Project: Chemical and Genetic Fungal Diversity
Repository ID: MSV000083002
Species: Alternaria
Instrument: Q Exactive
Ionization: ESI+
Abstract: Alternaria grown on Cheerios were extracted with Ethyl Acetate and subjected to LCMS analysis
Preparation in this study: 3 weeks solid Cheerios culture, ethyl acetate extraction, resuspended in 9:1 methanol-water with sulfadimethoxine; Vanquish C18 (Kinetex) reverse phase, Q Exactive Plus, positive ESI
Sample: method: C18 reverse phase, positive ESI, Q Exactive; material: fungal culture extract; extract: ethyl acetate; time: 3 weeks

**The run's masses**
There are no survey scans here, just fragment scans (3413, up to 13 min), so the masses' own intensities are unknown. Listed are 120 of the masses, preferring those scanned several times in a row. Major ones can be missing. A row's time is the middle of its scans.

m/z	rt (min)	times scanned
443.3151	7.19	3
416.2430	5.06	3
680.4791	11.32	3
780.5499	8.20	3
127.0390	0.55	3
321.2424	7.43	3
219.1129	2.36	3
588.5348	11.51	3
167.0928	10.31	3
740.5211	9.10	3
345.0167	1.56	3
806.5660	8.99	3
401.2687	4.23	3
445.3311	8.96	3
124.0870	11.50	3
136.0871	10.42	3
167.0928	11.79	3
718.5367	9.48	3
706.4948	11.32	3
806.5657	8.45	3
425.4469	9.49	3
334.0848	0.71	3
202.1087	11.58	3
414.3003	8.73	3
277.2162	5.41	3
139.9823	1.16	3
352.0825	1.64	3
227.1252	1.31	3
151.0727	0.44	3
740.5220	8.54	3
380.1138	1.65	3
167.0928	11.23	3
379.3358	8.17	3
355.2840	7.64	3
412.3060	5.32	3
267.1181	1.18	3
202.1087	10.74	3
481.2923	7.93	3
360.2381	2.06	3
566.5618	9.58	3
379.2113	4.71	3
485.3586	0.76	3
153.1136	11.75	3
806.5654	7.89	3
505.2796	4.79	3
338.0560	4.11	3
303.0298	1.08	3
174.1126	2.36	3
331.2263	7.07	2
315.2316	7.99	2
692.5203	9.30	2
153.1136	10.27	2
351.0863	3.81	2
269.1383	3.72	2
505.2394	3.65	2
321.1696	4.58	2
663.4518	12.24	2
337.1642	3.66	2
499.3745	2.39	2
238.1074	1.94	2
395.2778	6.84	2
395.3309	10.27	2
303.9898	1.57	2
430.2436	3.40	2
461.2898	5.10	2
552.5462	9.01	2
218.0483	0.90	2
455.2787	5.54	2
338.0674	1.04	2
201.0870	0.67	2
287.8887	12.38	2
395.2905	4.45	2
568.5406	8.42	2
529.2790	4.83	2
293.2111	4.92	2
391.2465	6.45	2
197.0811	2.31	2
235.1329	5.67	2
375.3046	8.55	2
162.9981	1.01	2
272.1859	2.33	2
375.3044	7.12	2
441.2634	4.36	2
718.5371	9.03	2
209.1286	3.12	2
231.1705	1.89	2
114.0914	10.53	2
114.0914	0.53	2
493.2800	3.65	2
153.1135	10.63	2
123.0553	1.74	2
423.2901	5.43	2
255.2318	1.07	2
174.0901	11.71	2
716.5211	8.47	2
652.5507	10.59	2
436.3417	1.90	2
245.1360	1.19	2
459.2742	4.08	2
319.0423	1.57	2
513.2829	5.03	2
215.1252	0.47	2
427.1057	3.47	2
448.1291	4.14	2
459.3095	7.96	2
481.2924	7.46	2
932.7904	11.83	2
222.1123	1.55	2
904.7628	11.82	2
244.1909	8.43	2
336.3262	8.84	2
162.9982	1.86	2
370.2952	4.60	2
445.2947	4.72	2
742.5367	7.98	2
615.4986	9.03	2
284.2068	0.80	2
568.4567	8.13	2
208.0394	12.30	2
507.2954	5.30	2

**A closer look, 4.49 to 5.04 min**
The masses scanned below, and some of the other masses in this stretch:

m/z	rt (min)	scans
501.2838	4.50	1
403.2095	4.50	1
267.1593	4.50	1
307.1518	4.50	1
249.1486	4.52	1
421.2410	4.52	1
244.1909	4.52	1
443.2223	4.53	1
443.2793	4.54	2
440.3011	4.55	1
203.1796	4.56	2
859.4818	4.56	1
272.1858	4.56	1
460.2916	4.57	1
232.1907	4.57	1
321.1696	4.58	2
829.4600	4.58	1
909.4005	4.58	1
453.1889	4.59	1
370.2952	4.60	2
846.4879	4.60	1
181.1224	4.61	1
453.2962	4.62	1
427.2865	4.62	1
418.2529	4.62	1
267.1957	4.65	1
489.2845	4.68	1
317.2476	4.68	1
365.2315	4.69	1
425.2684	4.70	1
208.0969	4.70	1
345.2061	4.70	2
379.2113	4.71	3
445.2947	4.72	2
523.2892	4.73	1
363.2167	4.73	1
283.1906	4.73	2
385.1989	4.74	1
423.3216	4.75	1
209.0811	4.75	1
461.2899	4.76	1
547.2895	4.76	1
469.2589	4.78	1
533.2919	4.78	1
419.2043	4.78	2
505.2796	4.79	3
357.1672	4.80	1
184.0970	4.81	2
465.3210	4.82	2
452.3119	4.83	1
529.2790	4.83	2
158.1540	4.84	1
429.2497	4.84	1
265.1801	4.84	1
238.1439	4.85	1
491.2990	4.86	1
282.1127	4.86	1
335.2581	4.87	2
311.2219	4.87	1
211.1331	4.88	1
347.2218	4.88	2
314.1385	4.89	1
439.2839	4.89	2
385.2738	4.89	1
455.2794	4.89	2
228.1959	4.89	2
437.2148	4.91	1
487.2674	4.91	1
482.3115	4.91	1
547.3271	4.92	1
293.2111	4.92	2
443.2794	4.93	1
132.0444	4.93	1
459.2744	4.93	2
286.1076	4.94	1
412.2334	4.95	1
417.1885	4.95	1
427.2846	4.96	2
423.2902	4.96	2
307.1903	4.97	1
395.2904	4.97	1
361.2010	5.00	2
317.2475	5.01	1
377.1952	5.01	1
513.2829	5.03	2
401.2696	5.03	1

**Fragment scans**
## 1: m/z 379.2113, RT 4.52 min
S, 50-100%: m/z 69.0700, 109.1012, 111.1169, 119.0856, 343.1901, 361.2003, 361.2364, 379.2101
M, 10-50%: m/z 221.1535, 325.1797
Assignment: Likely formula C21H30O6 ([M+H]+, ion C21H31O6+).
Peak formulas, by exact mass: 69.0700 C5H9+ | 109.1012 C8H13+ | 111.1169 C8H15+ | 119.0856 C9H11+ | 221.1535 C14H21O2+ | 325.1797 C21H25O3+ | 343.1901 C21H27O4+ | 361.2003 C21H29O5+ | 379.2101 C21H31O6+ precursor

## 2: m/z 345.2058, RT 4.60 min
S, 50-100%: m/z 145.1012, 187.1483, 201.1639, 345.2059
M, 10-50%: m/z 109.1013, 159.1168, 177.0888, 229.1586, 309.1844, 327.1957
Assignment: Composition C21H29O4+; not identified further.
Peak formulas, by exact mass: 109.1013 C8H13+ | 145.1012 C11H13+ | 159.1168 C12H15+ | 187.1483 C14H19+ | 201.1639 C15H21+ | 229.1586 C16H21O+ | 309.1844 C21H25O2+ | 327.1957 C21H27O3+ | 345.2059 C21H29O4+ precursor

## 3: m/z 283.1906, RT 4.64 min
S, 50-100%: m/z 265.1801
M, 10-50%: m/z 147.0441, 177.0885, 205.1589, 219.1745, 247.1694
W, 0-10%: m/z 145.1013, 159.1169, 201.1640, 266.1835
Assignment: Likely formula C16H26O4 ([M+H]+, ion C16H27O4+).
Peak formulas, by exact mass: 145.1013 C11H13+ | 147.0441 C9H7O2+ | 201.1640 C15H21+ | 205.1589 C14H21O+ | 219.1745 C15H23O+ | 247.1694 C16H23O2+ | 265.1801 C16H25O3+

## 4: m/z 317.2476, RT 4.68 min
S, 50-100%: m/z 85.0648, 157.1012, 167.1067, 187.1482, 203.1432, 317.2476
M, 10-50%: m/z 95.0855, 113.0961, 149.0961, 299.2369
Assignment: Composition C21H33O2+; not identified further.
Peak formulas, by exact mass: 85.0648 C5H9O+ | 95.0855 C7H11+ | 113.0961 C7H13O+ | 149.0961 C10H13O+ | 157.1012 C12H13+ | 167.1067 C10H15O2+ | 187.1482 C14H19+ | 203.1432 C14H19O+ | 299.2369 C21H31O+ | 317.2476 C21H33O2+ precursor

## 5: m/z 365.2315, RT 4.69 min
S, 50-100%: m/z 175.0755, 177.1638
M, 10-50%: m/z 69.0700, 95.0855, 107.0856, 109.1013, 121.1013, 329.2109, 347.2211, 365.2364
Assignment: Composition C21H33O5+; not identified further.
Peak formulas, by exact mass: 69.0700 C5H9+ | 95.0855 C7H11+ | 107.0856 C8H11+ | 109.1013 C8H13+ | 175.0755 C11H11O2+ | 177.1638 C13H21+ | 329.2109 C21H29O3+ | 347.2211 C21H31O4+ | 365.2364 C21H33O5+ precursor

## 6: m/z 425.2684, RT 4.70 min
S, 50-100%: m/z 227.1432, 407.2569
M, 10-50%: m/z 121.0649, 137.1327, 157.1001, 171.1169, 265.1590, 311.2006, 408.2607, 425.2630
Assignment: Composition C27H37O4+; not identified further.
Peak formulas, by exact mass: 121.0649 C8H9O+ | 137.1327 C10H17+ | 171.1169 C13H15+ | 227.1432 C16H19O+ | 265.1590 C19H21O+ | 311.2006 C21H27O2+ | 407.2569 C27H35O3+

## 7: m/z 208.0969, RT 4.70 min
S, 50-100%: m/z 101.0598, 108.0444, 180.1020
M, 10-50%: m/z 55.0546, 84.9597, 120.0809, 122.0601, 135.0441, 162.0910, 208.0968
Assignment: Composition C11H14NO3+; not identified further.
Peak formulas, by exact mass: 55.0546 C4H7+ | 101.0598 C5H9O2+ | 108.0444 C6H6NO+ | 120.0809 C8H10N+ | 122.0601 C7H8NO+ | 135.0441 C8H7O2+ | 162.0910 C10H12NO+ | 180.1020 C10H14NO2+ | 208.0968 C11H14NO3+ precursor
Possible structures (probability): 5-[2-formyl-5-(hydroxymethyl)pyrrol-1-yl]pentanoic acid, O=Cc1ccc(CO)n1CCCCC(=O)O as [M+H-H2O]+ (in silico), p=0.06 | CC(C)C1C(=O)OCc2ccc(C=O)n21 as [M+H]+, p=0.06 | CC(CC(=O)O)Cn1c(C=O)ccc1CO as [M+H-H2O]+ (in silico), p=0.03 | none of these, p=0.85

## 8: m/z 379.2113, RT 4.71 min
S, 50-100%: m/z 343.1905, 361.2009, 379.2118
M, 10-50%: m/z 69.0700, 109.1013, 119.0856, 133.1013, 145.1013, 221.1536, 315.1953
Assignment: Composition C21H31O6+; not identified further.
Peak formulas, by exact mass: 69.0700 C5H9+ | 109.1013 C8H13+ | 119.0856 C9H11+ | 145.1013 C11H13+ | 221.1536 C14H21O2+ | 315.1953 C20H27O3+ | 343.1905 C21H27O4+ | 361.2009 C21H29O5+ | 379.2118 C21H31O6+ precursor

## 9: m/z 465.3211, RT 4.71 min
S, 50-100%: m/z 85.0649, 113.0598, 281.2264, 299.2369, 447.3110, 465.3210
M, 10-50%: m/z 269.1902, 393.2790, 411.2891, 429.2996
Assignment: Composition C27H45O6+; not identified further. Class: Steroids and steroid derivatives.
Peak formulas, by exact mass: 85.0649 C5H9O+ | 113.0598 C6H9O2+ | 299.2369 C21H31O+ | 393.2790 C27H37O2+ | 411.2891 C27H39O3+ | 429.2996 C27H41O4+ | 447.3110 C27H43O5+ | 465.3210 C27H45O6+ precursor

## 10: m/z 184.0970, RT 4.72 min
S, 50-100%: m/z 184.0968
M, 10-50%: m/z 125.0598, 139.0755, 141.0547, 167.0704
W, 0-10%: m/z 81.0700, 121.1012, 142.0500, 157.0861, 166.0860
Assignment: Likely formula C9H13NO3 ([M+H]+, ion C9H14NO3+).
Peak formulas, by exact mass: 81.0700 C6H9+ | 125.0598 C7H9O2+ | 139.0755 C8H11O2+ | 141.0547 C7H9O3+ | 142.0500 C6H8NO3+ | 157.0861 C8H13O3+ | 166.0860 C9H12NO2+ | 167.0704 C9H11O3+ | 184.0968 C9H14NO3+ precursor
Possible structures for C9H13NO3 [M+H]+ (probability): 3-Aipta, CC(=O)C1=C(O)C(C(C)C)NC1=O, p=0.20 | none of these, p=0.80

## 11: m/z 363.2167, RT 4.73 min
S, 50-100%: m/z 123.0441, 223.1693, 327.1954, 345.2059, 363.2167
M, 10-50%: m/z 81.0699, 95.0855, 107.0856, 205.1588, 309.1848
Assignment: Likely formula C21H30O5 ([M+H]+, ion C21H31O5+). Class: Prenol lipids.
Peak formulas, by exact mass: 81.0699 C6H9+ | 95.0855 C7H11+ | 107.0856 C8H11+ | 123.0441 C7H7O2+ | 205.1588 C14H21O+ | 223.1693 C14H23O2+ | 309.1848 C21H25O2+ | 327.1954 C21H27O3+ | 345.2059 C21H29O4+ | 363.2167 C21H31O5+ precursor
Possible structures for C21H30O5 [M+H]+ (probability): Tricycloalternarene K, CC(CCCC(C)C1=CCC2(C)OC3=C(CC12)C(=O)CCC3O)C(=O)O, p=0.08 | CC(CCCC(C)C1=CCC2(C)OC3=C(CC12)C(=O)C(O)CC3)C(=O)O, p=0.04 | CC(C=O)=CCCC(C)C1=CCC(C)(O)C1CC1=C(O)CCC(O)C1=O, p=0.03 | none of these, p=0.85

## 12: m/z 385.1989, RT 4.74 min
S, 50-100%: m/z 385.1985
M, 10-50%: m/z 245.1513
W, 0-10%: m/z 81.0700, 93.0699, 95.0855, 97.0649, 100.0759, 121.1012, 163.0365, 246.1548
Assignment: Comes out with scan 11, and the two masses fit one molecule, C21H30O5, as [M+H]+ there and [M+Na]+ here. The ion is then C21H30NaO5+.
Peak formulas, by exact mass: 81.0700 C6H9+ | 95.0855 C7H11+ | 97.0649 C6H9O+ | 163.0365 C7H8NaO3+ | 245.1513 C14H22NaO2+ | 385.1985 C21H30NaO5+ precursor

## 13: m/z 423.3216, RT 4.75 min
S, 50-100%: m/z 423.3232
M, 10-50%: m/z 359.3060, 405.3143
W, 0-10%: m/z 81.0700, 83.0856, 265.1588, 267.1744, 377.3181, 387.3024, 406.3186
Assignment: Likely formula C24H42N2O4 ([M+H]+, ion C24H43N2O4+).
Peak formulas, by exact mass: 81.0700 C6H9+ | 83.0856 C6H11+ | 359.3060 C23H39N2O+ | 423.3232 C24H43N2O4+ precursor

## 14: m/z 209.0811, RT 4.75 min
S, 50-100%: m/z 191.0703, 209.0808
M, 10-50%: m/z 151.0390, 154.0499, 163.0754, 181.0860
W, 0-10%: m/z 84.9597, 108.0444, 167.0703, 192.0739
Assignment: Likely formula C11H12O4 ([M+H]+, ion C11H13O4+).
Peak formulas, by exact mass: 151.0390 C8H7O3+ | 163.0754 C10H11O2+ | 167.0703 C9H11O3+ | 181.0860 C10H13O3+ | 191.0703 C11H11O3+ | 209.0808 C11H13O4+ precursor
Possible structures for C11H12O4 [M+H]+ (probability): 6-Methoxymellein, COc1cc(O)c2c(c1)CC(C)OC2=O, p=0.06 | Monaschromone, Cc1c(O)cc2c(c1O)C(=O)OC(C)C2, p=0.04 | 2,4-dihydroxy-3-methyl-6-(2-oxopropyl)benzaldehyde, CC(=O)Cc1cc(O)c(C)c(O)c1C=O, p=0.03 | none of these, p=0.87

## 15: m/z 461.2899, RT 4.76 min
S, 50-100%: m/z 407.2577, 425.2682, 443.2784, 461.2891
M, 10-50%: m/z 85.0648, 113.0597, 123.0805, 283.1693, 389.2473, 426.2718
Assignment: Composition C27H41O6+; not identified further.
Peak formulas, by exact mass: 85.0648 C5H9O+ | 113.0597 C6H9O2+ | 123.0805 C8H11O+ | 283.1693 C19H23O2+ | 389.2473 C27H33O2+ | 407.2577 C27H35O3+ | 425.2682 C27H37O4+ | 443.2784 C27H39O5+ | 461.2891 C27H41O6+ precursor

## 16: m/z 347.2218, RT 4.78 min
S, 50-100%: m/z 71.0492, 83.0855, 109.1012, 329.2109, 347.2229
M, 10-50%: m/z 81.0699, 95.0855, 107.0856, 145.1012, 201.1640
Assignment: Composition C21H31O4+; not identified further.
Peak formulas, by exact mass: 71.0492 C4H7O+ | 81.0699 C6H9+ | 83.0855 C6H11+ | 95.0855 C7H11+ | 107.0856 C8H11+ | 109.1012 C8H13+ | 145.1012 C11H13+ | 201.1640 C15H21+ | 329.2109 C21H29O3+ | 347.2229 C21H31O4+ precursor

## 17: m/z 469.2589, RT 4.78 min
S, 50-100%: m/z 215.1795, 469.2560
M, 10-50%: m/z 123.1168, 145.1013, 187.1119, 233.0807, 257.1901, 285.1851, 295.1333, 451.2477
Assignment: Best ion formula, uncertain: C28H37O6+. Possibly formed in the source.
Peak formulas, by exact mass: 145.1013 C11H13+ | 187.1119 C13H15O+ | 215.1795 C16H23+ | 233.0807 C13H13O4+ | 257.1901 C18H25O+ | 285.1851 C19H25O2+ | 295.1333 C19H19O3+ | 451.2477 C28H35O5+ | 469.2560 C28H37O6+ precursor

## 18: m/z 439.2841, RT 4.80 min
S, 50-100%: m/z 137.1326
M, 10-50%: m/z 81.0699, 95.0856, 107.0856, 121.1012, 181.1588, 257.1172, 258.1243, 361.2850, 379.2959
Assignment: Composition C28H39O4+; not identified further.
Peak formulas, by exact mass: 81.0699 C6H9+ | 95.0856 C7H11+ | 107.0856 C8H11+ | 137.1326 C10H17+ | 181.1588 C12H21O+ | 257.1172 C16H17O3+ | 258.1243 C16H18O3+•

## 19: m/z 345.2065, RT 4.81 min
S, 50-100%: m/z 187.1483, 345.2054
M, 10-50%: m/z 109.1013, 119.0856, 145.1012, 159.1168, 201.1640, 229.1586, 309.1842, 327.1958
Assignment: Comes out with scan 11, and together they fit one molecule, C21H30O5, as [M+H]+ there and [M+H-H2O]+ here. The ion is then C21H29O4+.
Peak formulas, by exact mass: 109.1013 C8H13+ | 119.0856 C9H11+ | 145.1012 C11H13+ | 159.1168 C12H15+ | 187.1483 C14H19+ | 201.1640 C15H21+ | 229.1586 C16H21O+ | 309.1842 C21H25O2+ | 327.1958 C21H27O3+ | 345.2054 C21H29O4+ precursor

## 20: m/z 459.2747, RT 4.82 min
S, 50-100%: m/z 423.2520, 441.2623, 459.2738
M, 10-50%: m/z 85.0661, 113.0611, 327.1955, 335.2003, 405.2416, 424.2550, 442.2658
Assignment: Composition C27H39O6+; not identified further. Class: Steroids and steroid derivatives.
Peak formulas, by exact mass: 327.1955 C21H27O3+ | 405.2416 C27H33O3+ | 423.2520 C27H35O4+ | 441.2623 C27H37O5+ | 459.2738 C27H39O6+ precursor

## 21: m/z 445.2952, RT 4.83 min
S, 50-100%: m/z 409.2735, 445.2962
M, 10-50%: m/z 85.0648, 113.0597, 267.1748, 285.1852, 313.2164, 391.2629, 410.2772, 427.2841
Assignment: Composition C27H41O5+; not identified further.
Peak formulas, by exact mass: 85.0648 C5H9O+ | 113.0597 C6H9O2+ | 267.1748 C19H23O+ | 285.1852 C19H25O2+ | 313.2164 C21H29O2+ | 391.2629 C27H35O2+ | 409.2735 C27H37O3+ | 427.2841 C27H39O4+ | 445.2962 C27H41O5+ precursor

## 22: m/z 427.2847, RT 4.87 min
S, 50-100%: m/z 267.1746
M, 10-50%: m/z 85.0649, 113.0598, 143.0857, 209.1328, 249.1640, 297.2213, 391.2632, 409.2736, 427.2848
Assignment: Composition C27H39O4+; not identified further. Class: Steroids and steroid derivatives.
Peak formulas, by exact mass: 85.0649 C5H9O+ | 113.0598 C6H9O2+ | 143.0857 C11H11+ | 209.1328 C16H17+ | 249.1640 C19H21+ | 267.1746 C19H23O+ | 297.2213 C21H29O+ | 391.2632 C27H35O2+ | 409.2736 C27H37O3+ | 427.2848 C27H39O4+ precursor

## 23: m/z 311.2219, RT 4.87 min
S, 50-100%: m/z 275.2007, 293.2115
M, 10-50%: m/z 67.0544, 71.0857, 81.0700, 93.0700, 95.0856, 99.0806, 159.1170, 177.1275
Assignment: Composition C18H31O4+; not identified further.
Peak formulas, by exact mass: 67.0544 C5H7+ | 71.0857 C5H11+ | 81.0700 C6H9+ | 93.0700 C7H9+ | 95.0856 C7H11+ | 99.0806 C6H11O+ | 159.1170 C12H15+ | 177.1275 C12H17O+ | 275.2007 C18H27O2+ | 293.2115 C18H29O3+

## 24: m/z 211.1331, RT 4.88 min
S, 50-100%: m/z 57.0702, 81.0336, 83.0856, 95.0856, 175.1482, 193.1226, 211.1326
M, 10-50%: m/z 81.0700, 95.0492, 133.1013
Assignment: Composition C12H19O3+; not identified further.
Peak formulas, by exact mass: 57.0702 C4H9+ | 81.0336 C5H5O+ | 81.0700 C6H9+ | 83.0856 C6H11+ | 95.0492 C6H7O+ | 95.0856 C7H11+ | 193.1226 C12H17O2+ | 211.1326 C12H19O3+ precursor

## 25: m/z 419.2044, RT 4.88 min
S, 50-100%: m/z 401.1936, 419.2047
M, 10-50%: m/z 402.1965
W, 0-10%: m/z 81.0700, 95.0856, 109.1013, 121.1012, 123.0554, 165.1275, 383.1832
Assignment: Likely formula C21H32O7 ([M+Na]+, ion C21H32NaO7+).
Peak formulas, by exact mass: 81.0700 C6H9+ | 95.0856 C7H11+ | 109.1013 C8H13+ | 165.1275 C11H17O+ | 401.1936 C21H30NaO6+ | 419.2047 C21H32NaO7+ precursor

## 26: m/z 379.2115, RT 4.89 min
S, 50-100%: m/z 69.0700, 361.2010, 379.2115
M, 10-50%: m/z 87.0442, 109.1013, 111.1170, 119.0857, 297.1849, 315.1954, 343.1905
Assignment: Composition C21H31O6+; not identified further.
Peak formulas, by exact mass: 69.0700 C5H9+ | 87.0442 C4H7O2+ | 109.1013 C8H13+ | 111.1170 C8H15+ | 119.0857 C9H11+ | 297.1849 C20H25O2+ | 315.1954 C20H27O3+ | 343.1905 C21H27O4+ | 361.2010 C21H29O5+ | 379.2115 C21H31O6+ precursor

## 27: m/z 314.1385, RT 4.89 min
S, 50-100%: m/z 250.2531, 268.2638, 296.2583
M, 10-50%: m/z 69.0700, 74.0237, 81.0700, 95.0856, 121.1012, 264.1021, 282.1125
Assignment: Likely formula C18H19NO4 ([M+H]+, ion C18H20NO4+). A better scan would help confirm this.
Peak formulas, by exact mass: 69.0700 C5H9+ | 74.0237 C2H4NO2+ | 81.0700 C6H9+ | 95.0856 C7H11+ | 264.1021 C17H14NO2+ | 282.1125 C17H16NO3+

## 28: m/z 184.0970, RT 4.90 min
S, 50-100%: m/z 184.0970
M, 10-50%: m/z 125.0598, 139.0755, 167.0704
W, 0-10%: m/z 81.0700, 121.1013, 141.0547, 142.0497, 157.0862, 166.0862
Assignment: Likely formula C9H13NO3 ([M+H]+, ion C9H14NO3+).
Peak formulas, by exact mass: 81.0700 C6H9+ | 125.0598 C7H9O2+ | 139.0755 C8H11O2+ | 141.0547 C7H9O3+ | 142.0497 C6H8NO3+ | 157.0862 C8H13O3+ | 166.0862 C9H12NO2+ | 167.0704 C9H11O3+ | 184.0970 C9H14NO3+ precursor
Possible structures for C9H13NO3 [M+H]+ (probability): 3-Aipta, CC(=O)C1=C(O)C(C(C)C)NC1=O, p=0.15 | none of these, p=0.85

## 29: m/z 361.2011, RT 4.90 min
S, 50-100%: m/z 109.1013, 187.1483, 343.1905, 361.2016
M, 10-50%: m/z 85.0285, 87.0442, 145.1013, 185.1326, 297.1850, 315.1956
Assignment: Composition C21H29O5+; not identified further.
Peak formulas, by exact mass: 85.0285 C4H5O2+ | 87.0442 C4H7O2+ | 109.1013 C8H13+ | 145.1013 C11H13+ | 185.1326 C14H17+ | 187.1483 C14H19+ | 297.1850 C20H25O2+ | 315.1956 C20H27O3+ | 343.1905 C21H27O4+ | 361.2016 C21H29O5+ precursor

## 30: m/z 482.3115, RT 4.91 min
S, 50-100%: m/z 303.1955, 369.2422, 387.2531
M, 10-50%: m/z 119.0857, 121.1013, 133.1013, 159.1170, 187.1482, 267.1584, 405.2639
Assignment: Likely formula C26H40O7 ([M+NH4]+, ion C26H44NO7+).
Peak formulas, by exact mass: 119.0857 C9H11+ | 159.1170 C12H15+ | 187.1482 C14H19+ | 267.1584 C15H23O4+ | 303.1955 C19H27O3+ | 369.2422 C24H33O3+ | 387.2531 C24H35O4+ | 405.2639 C24H37O5+

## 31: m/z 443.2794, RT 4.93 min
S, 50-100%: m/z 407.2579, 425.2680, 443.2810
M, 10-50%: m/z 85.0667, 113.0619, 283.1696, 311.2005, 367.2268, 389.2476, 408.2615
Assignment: Composition C27H39O5+; not identified further.
Peak formulas, by exact mass: 283.1696 C19H23O2+ | 311.2005 C21H27O2+ | 367.2268 C24H31O3+ | 389.2476 C27H33O2+ | 407.2579 C27H35O3+ | 425.2680 C27H37O4+ | 443.2810 C27H39O5+ precursor

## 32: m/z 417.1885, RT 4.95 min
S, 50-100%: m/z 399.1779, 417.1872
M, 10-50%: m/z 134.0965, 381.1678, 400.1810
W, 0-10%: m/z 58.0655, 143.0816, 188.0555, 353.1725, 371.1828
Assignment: Likely formula C21H30O7 ([M+Na]+, ion C21H30NaO7+).
Peak formulas, by exact mass: 353.1725 C20H26NaO4+ | 371.1828 C20H28NaO5+ | 399.1779 C21H28NaO6+ | 417.1872 C21H30NaO7+ precursor

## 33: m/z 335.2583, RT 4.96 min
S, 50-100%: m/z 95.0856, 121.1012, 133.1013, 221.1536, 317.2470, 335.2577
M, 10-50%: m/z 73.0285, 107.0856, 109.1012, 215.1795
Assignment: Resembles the [M+H-2H2O]+ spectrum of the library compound (CC1CCC2(CO)C(C(=O)O)=CCCC2C1(C)CCC(CO)CCO, m/z 319.2268); the precursor differs by +CH4. (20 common, 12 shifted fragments) Ion formula C21H35O3+. The link is tentative.
Peak formulas, by exact mass: 95.0856 C7H11+ | 107.0856 C8H11+ | 109.1012 C8H13+ | 215.1795 C16H23+ | 317.2470 C21H33O2+ | 335.2577 C21H35O3+ precursor

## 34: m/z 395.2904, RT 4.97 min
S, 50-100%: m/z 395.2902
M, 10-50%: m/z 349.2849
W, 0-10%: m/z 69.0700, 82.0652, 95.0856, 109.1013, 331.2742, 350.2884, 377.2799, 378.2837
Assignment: Likely formula C22H38N2O4 ([M+H]+, ion C22H39N2O4+). Class: Carboxylic acids and derivatives.
Peak formulas, by exact mass: 82.0652 C5H8N+ | 109.1013 C8H13+ | 331.2742 C21H35N2O+ | 349.2849 C21H37N2O2+ | 377.2799 C22H37N2O3+ | 395.2902 C22H39N2O4+ precursor

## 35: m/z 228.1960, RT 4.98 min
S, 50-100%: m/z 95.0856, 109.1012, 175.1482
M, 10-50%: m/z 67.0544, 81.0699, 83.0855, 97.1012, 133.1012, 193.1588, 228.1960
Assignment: Composition C13H26NO2+; not identified further. Class: Fatty Acyls.
Peak formulas, by exact mass: 67.0544 C5H7+ | 81.0699 C6H9+ | 83.0855 C6H11+ | 95.0856 C7H11+ | 97.1012 C7H13+ | 109.1012 C8H13+ | 175.1482 C13H19+ | 193.1588 C13H21O+ | 228.1960 C13H26NO2+ precursor

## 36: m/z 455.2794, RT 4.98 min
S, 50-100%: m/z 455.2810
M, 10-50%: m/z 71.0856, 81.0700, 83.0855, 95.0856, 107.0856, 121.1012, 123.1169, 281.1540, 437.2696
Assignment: The ion is best explained as C28H39O5+.
Peak formulas, by exact mass: 71.0856 C5H11+ | 81.0700 C6H9+ | 83.0855 C6H11+ | 95.0856 C7H11+ | 107.0856 C8H11+ | 281.1540 C19H21O2+ | 437.2696 C28H37O4+ | 455.2810 C28H39O5+ precursor

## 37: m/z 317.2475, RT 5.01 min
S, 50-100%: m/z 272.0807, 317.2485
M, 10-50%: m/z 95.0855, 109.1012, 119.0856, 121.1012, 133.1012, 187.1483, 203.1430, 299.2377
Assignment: Composition C21H33O2+; not identified further.
Peak formulas, by exact mass: 95.0855 C7H11+ | 109.1012 C8H13+ | 119.0856 C9H11+ | 187.1483 C14H19+ | 203.1430 C14H19O+ | 299.2377 C21H31O+ | 317.2485 C21H33O2+ precursor

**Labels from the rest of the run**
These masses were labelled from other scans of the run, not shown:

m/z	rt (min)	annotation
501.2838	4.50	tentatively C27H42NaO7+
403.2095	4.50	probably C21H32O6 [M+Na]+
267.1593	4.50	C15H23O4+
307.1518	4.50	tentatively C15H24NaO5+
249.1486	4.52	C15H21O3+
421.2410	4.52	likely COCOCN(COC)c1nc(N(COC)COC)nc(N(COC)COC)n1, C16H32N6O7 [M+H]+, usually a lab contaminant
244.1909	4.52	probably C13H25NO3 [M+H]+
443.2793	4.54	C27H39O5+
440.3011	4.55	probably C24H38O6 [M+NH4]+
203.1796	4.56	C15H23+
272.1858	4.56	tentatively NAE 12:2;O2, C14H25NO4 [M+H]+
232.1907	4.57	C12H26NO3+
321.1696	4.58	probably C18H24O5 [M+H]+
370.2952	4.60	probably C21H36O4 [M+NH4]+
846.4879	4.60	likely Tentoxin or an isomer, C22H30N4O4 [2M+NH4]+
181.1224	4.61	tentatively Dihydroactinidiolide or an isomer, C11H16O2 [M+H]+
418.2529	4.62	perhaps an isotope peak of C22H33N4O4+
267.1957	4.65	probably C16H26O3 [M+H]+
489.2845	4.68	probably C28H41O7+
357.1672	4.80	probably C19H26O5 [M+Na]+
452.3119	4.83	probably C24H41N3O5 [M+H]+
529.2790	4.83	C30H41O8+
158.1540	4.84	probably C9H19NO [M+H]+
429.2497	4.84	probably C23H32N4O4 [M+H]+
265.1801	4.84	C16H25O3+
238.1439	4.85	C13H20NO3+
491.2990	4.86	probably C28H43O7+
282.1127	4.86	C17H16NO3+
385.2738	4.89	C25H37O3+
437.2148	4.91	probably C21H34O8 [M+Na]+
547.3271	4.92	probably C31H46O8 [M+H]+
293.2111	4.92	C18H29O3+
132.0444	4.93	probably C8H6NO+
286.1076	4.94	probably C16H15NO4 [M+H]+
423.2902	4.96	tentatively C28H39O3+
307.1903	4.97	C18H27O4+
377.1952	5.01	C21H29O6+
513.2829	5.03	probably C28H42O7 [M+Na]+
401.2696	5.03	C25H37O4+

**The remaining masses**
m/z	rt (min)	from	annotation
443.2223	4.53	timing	probably [M+Na]+ of the molecule that gives 421.2410 (likely COCOCN(COC)c1nc(N(COC)COC)nc(N(COC)COC)n1), usually a lab contaminant
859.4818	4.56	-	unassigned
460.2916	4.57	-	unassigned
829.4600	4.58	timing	probably [2M+H]+ of the molecule that gives 846.4879 (likely Tentoxin or an isomer)
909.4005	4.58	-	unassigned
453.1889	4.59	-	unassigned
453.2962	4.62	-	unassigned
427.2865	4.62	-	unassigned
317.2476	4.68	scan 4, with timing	probably [M+H-2H2O]+ of the molecule that gives 370.2952 (C21H36O4)
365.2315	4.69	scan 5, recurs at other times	C21H33O5+ (perhaps background, or a peak's tail)
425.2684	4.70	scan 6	C27H37O4+
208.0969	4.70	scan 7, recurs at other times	C11H14NO3+ (perhaps background, or a peak's tail)
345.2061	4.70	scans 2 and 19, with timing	probably [M+H-H2O]+ of the molecule that gives 363.2167 (C21H30O5)
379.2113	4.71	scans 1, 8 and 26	probably C21H30O6 [M+H]+
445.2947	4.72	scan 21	C27H41O5+
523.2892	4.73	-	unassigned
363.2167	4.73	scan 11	probably C21H30O5 [M+H]+
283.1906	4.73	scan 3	probably C16H26O4 [M+H]+
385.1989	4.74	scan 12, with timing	probably [M+Na]+ of the molecule that gives 363.2167 (C21H30O5)
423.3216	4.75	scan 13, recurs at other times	probably C24H42N2O4 [M+H]+ (perhaps background, or a peak's tail)
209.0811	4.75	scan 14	probably C11H12O4 [M+H]+
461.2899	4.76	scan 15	C27H41O6+
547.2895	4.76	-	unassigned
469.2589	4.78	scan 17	tentatively C28H37O6+
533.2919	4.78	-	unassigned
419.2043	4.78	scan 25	probably C21H32O7 [M+Na]+
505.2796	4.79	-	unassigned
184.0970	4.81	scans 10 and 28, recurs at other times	probably C9H13NO3 [M+H]+ (perhaps background, or a peak's tail)
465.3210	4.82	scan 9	C27H45O6+
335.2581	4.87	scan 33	C21H35O3+
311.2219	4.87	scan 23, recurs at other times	C18H31O4+ (perhaps background, or a peak's tail)
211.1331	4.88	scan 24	C12H19O3+
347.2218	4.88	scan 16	C21H31O4+
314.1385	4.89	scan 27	probably C18H19NO4 [M+H]+
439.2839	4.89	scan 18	C28H39O4+
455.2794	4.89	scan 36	C28H39O5+
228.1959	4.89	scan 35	C13H26NO2+
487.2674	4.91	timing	probably [M+Na]+ of the molecule that gives 482.3115 (C26H40O7)
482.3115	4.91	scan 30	probably C26H40O7 [M+NH4]+
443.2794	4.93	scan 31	C27H39O5+
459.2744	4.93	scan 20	C27H39O6+
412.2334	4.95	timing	probably [M+NH4]+ of the molecule that gives 417.1885 (C21H30O7)
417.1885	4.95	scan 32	probably C21H30O7 [M+Na]+
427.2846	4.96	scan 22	C27H39O4+
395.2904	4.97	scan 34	probably C22H38N2O4 [M+H]+
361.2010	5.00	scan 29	C21H29O5+
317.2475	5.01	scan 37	C21H33O2+

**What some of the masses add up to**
- At 4.52 min, 2 masses probably come from one molecule, likely COCOCN(COC)c1nc(N(COC)COC)nc(N(COC)COC)n1 (C16H32N6O7), usually a lab contaminant: 421.2410 [M+H]+ and 443.2223 [M+Na]+.
- At 4.60 min, 2 masses probably come from one molecule, C21H36O4: 370.2952 [M+NH4]+ and 317.2476 [M+H-2H2O]+.
- At 4.60 min, 2 masses probably come from one molecule, likely Tentoxin or an isomer (C22H30N4O4): 846.4879 [2M+NH4]+ and 829.4600 [2M+H]+.
- At 4.73 min, 3 masses probably come from one molecule, C21H30O5: 363.2167 [M+H]+, 385.1989 [M+Na]+ and 345.2061 [M+H-H2O]+.
- At 4.91 min, 2 masses probably come from one molecule, C26H40O7: 482.3115 [M+NH4]+ and 487.2674 [M+Na]+.
- At 4.95 min, 2 masses probably come from one molecule, C21H30O7: 417.1885 [M+Na]+ and 412.2334 [M+NH4]+.